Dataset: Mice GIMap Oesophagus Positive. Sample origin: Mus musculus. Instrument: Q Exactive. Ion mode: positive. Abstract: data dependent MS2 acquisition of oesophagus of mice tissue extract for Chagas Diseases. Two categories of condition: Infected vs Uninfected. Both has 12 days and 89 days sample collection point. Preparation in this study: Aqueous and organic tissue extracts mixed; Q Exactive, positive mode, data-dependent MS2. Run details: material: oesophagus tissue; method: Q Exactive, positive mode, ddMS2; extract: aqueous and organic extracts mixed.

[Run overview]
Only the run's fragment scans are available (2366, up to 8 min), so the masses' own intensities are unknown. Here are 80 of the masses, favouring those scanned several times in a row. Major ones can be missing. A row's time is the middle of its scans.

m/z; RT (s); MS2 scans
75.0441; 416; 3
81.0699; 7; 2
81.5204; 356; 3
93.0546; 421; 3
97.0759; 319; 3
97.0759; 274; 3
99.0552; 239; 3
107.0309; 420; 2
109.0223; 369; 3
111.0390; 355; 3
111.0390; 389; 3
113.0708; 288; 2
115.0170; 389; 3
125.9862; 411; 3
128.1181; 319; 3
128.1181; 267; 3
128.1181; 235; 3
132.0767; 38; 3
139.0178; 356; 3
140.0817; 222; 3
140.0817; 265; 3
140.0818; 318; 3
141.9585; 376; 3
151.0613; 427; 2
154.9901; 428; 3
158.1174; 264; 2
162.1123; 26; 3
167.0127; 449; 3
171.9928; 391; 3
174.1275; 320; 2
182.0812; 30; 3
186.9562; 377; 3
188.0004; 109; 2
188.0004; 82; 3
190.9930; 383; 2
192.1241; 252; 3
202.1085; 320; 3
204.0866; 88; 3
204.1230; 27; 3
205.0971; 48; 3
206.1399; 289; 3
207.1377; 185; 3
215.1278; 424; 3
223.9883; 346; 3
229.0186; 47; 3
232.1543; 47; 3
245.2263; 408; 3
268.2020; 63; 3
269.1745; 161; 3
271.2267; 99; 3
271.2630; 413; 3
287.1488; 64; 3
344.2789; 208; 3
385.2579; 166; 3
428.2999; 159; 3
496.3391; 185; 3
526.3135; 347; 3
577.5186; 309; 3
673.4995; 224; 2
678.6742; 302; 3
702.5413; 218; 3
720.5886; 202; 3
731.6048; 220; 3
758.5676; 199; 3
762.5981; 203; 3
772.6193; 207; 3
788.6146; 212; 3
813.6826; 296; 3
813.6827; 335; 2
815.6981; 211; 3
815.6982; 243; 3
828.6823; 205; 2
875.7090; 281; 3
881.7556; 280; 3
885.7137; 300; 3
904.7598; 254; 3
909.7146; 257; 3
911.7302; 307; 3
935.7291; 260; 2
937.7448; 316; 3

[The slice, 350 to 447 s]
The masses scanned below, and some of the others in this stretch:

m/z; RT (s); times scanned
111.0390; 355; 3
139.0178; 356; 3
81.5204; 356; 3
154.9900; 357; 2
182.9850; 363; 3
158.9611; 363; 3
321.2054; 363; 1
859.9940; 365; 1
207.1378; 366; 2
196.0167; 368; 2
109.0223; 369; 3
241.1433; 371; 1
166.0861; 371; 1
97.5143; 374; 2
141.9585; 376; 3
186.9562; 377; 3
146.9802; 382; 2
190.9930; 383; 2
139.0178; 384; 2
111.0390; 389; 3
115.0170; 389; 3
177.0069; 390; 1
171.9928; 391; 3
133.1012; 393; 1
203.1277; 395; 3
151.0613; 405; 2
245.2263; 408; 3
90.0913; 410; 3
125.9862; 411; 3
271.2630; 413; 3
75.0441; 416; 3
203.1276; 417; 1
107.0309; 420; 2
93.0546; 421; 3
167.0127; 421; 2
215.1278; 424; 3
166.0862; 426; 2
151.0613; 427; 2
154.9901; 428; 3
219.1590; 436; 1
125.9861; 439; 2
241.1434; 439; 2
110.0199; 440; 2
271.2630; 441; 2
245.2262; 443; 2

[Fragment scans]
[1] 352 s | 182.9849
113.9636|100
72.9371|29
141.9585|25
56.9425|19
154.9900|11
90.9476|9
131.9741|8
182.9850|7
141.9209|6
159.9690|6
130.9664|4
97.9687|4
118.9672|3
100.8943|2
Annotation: Reads as inorganic or metal-containing ion.

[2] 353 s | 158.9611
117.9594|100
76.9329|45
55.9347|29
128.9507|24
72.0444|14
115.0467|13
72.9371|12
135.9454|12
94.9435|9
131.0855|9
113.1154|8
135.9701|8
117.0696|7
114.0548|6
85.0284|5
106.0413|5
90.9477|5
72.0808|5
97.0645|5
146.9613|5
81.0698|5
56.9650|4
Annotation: Reads as inorganic or metal-containing ion.

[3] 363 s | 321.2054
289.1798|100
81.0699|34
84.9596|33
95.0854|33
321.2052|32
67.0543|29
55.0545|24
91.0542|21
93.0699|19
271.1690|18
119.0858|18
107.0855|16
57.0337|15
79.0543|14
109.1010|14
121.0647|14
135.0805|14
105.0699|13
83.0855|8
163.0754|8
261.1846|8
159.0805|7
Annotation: Neutral losses: CH4O to 289.1798. Peaks explained: 289.1798 C18H25O3+, 95.0854 C7H11+, 81.0699 C6H9+, 67.0543 C5H7+. Tentatively the lipid FA 18:5;O2 methyl ester (C19H28O4, [M+H]+).

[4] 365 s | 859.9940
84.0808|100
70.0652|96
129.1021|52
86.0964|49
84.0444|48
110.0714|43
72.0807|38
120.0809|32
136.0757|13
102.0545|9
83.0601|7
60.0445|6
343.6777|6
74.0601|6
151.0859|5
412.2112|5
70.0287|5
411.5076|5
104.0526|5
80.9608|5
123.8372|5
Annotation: Fragments with one fitting formula: 129.1021 C6H13N2O+, 86.0964 C5H12N+, 84.0808 C5H10N+, 84.0444 C4H6NO+, 70.0652 C4H8N+. Often a marker: 86.0964 (leucine or isoleucine immonium), 84.0808 (lysine or pipecolate immonium), 84.0444 (glutamate or glutamine fragment); isomers are possible. Formula: undetermined. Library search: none.

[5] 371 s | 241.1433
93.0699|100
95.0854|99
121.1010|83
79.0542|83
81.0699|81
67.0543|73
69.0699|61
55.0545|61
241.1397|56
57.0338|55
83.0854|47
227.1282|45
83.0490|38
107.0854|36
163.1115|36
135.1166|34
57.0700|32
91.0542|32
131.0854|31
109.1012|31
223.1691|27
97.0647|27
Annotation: Fragment formulas: 95.0854 C7H11+, 93.0699 C7H9+. Ion formula C13H21O4+; adduct and structure open.

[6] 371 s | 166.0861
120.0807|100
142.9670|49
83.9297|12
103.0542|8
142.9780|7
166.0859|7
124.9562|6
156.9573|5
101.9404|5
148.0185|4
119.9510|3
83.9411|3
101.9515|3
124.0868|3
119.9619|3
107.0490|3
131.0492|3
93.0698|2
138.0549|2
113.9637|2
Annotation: Peaks explained: 120.0807 C8H10N+, 103.0542 C8H7+. Likely formula C9H11NO2 ([M+H]+, ion C9H12NO2+).
Candidates for C9H11NO2 [M+H]+, with the chance of each:
- Phenylalanine, NC(Cc1ccccc1)C(=O)O 38%
- none of these 62%

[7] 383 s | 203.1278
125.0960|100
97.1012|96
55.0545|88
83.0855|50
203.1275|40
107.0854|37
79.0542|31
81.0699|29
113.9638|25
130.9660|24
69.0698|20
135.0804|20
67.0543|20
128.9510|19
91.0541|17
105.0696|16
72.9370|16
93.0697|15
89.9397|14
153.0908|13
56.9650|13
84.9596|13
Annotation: Assigned product ions: 125.0960 C8H13O+, 97.1012 C7H13+, 55.0545 C4H7+. Likely formula C10H18O4 ([M+H]+, ion C10H19O4+).
Candidates for C10H18O4 [M+H]+, with the chance of each:
- COC(=O)CCCCCCCC(=O)O 38%
- Sebacic acid, O=C(O)CCCCCCCCC(=O)O 21%
- none of these 41%

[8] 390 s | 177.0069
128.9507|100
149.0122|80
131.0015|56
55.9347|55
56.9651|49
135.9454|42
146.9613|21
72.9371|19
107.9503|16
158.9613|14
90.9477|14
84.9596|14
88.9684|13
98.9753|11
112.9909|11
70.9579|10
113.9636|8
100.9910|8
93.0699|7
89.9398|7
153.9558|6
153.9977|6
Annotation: Reads as inorganic or metal-containing ion.

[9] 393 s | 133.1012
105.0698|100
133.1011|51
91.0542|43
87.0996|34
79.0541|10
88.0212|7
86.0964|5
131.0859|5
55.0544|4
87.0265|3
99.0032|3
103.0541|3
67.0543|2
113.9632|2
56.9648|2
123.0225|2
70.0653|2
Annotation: Fragments: 105.0698 C8H9+, 91.0542 C7H7+, 79.0541 C6H7+. Ion formula C10H13+; adduct and structure open.

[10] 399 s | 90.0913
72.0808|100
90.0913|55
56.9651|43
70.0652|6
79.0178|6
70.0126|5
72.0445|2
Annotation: Likely formula C4H11NO ([M+H]+, ion C4H12NO+). Class: Organonitrogen compounds.
Candidates for C4H11NO [M+H]+, with the chance of each:
- Dimethylethanolamine, CN(C)CCO 52%
- none of these 48%

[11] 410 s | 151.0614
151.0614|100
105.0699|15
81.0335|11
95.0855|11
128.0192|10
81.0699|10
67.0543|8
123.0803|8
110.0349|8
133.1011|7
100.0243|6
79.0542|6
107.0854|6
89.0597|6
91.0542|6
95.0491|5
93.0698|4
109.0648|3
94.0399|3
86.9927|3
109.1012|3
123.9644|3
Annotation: Peaks explained: 110.0349 C4H4N3O+, 94.0399 C4H4N3+. Ion formula C6H7N4O+; adduct and structure open.

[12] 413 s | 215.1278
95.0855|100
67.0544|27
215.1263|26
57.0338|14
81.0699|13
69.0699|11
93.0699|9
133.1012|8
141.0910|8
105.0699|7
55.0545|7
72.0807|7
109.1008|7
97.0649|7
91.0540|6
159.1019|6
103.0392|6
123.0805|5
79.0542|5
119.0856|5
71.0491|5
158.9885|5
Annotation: Peaks explained: 95.0855 C7H11+, 67.0544 C5H7+, 57.0338 C3H5O+. Likely formula C11H18O4 ([M+H]+, ion C11H19O4+).

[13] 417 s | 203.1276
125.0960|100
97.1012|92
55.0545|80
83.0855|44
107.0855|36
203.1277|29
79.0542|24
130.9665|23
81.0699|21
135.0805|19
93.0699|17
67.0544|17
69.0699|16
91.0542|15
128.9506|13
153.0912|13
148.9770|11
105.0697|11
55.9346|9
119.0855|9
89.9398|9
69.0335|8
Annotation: Peaks explained: 125.0960 C8H13O+, 107.0855 C8H11+, 97.1012 C7H13+, 83.0855 C6H11+, 79.0542 C6H7+, 55.0545 C4H7+. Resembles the [M+H]+ spectrum of Azelaic acid (O=C(O)CCCCCCCC(=O)O, m/z 189.1121); the precursor differs by +CH2. That gives C10H18O4 ([M+H]+). Probably one more CH2 (methylated form or homolog); the site is not known. Treat the relationship as a lead only.

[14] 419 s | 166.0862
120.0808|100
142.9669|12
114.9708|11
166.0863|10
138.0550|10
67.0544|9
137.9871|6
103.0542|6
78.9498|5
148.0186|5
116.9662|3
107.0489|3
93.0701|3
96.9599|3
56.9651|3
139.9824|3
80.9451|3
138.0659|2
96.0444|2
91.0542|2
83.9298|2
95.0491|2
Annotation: Peaks explained: 138.0550 C7H8NO2+, 120.0808 C8H10N+, 103.0542 C8H7+, 67.0544 C5H7+. Ion formula C9H12NO2+; adduct and structure open.
Candidates, with the chance of each:
- Cinnamic acid, O=C(O)C=Cc1ccccc1 as [M+NH4]+ 28%
- Phenylalanine, NC(Cc1ccccc1)C(=O)O as [M+H]+ 7%
- none of these 65%

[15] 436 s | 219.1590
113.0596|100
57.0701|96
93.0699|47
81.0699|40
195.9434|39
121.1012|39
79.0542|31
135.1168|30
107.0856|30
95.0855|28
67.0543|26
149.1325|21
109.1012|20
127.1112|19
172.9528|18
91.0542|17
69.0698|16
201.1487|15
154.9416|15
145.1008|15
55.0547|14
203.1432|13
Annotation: Assigned product ions: 113.0596 C6H9O2+, 93.0699 C7H9+, 57.0701 C4H9+. Likely formula C11H22O4 ([M+H]+, ion C11H23O4+).

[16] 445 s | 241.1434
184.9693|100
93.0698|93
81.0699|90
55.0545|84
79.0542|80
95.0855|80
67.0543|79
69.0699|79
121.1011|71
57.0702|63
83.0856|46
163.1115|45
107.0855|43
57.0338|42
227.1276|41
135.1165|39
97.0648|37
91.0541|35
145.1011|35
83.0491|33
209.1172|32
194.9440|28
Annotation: Neutral losses: CH4O to 209.1172, C6H10O4 to 95.0855. Assigned ions: 93.0698 C7H9+, 81.0699 C6H9+, 79.0542 C6H7+, 55.0545 C4H7+. Ion formula C13H21O4+; adduct and structure open.

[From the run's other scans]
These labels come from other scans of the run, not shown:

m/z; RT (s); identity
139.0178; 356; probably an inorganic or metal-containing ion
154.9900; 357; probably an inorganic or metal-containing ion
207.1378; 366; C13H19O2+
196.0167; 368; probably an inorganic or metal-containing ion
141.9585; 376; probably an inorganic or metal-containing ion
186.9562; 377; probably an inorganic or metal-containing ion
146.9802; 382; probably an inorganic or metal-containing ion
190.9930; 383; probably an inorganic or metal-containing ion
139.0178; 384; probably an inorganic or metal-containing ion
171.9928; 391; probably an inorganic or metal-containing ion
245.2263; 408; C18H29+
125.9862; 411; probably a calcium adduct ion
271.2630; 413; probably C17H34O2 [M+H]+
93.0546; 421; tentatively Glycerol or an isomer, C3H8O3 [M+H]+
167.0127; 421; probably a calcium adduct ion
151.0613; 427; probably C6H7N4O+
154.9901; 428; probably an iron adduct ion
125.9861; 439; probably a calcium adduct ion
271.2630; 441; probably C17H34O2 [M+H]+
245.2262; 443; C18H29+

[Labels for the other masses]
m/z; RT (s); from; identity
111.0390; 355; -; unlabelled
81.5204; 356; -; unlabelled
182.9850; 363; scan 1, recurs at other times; probably an inorganic or metal-containing ion (perhaps background, or a peak's tail)
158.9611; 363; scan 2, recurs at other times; probably an inorganic or metal-containing ion (perhaps background, or a peak's tail)
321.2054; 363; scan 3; tentatively FA 18:5;O2 methyl ester, C19H28O4 [M+H]+
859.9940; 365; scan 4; unlabelled
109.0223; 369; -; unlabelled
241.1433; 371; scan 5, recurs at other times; C13H21O4+ (perhaps background, or a peak's tail)
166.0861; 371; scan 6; probably C9H11NO2 [M+H]+
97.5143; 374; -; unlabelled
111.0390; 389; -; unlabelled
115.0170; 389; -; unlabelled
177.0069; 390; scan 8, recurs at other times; probably an inorganic or metal-containing ion (perhaps background, or a peak's tail)
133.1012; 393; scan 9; C10H13+
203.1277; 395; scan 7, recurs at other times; probably C10H18O4 [M+H]+ (perhaps background, or a peak's tail)
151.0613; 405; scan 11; probably C6H7N4O+
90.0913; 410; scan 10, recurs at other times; probably C4H11NO [M+H]+ (perhaps background, or a peak's tail)
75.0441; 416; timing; probably [M+H-H2O]+ of the molecule that gives 93.0546 (tentatively Glycerol or an isomer)
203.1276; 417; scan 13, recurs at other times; probably C10H18O4 [M+H]+ (perhaps background, or a peak's tail)
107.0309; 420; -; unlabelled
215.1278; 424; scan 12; probably C11H18O4 [M+H]+
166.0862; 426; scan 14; C9H12NO2+
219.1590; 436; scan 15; probably C11H22O4 [M+H]+
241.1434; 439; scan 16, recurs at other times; C13H21O4+ (perhaps background, or a peak's tail)
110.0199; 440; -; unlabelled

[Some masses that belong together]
- At 421 s, 2 masses probably come from one molecule, tentatively Glycerol or an isomer (C3H8O3): 93.0546 [M+H]+ and 75.0441 [M+H-H2O]+.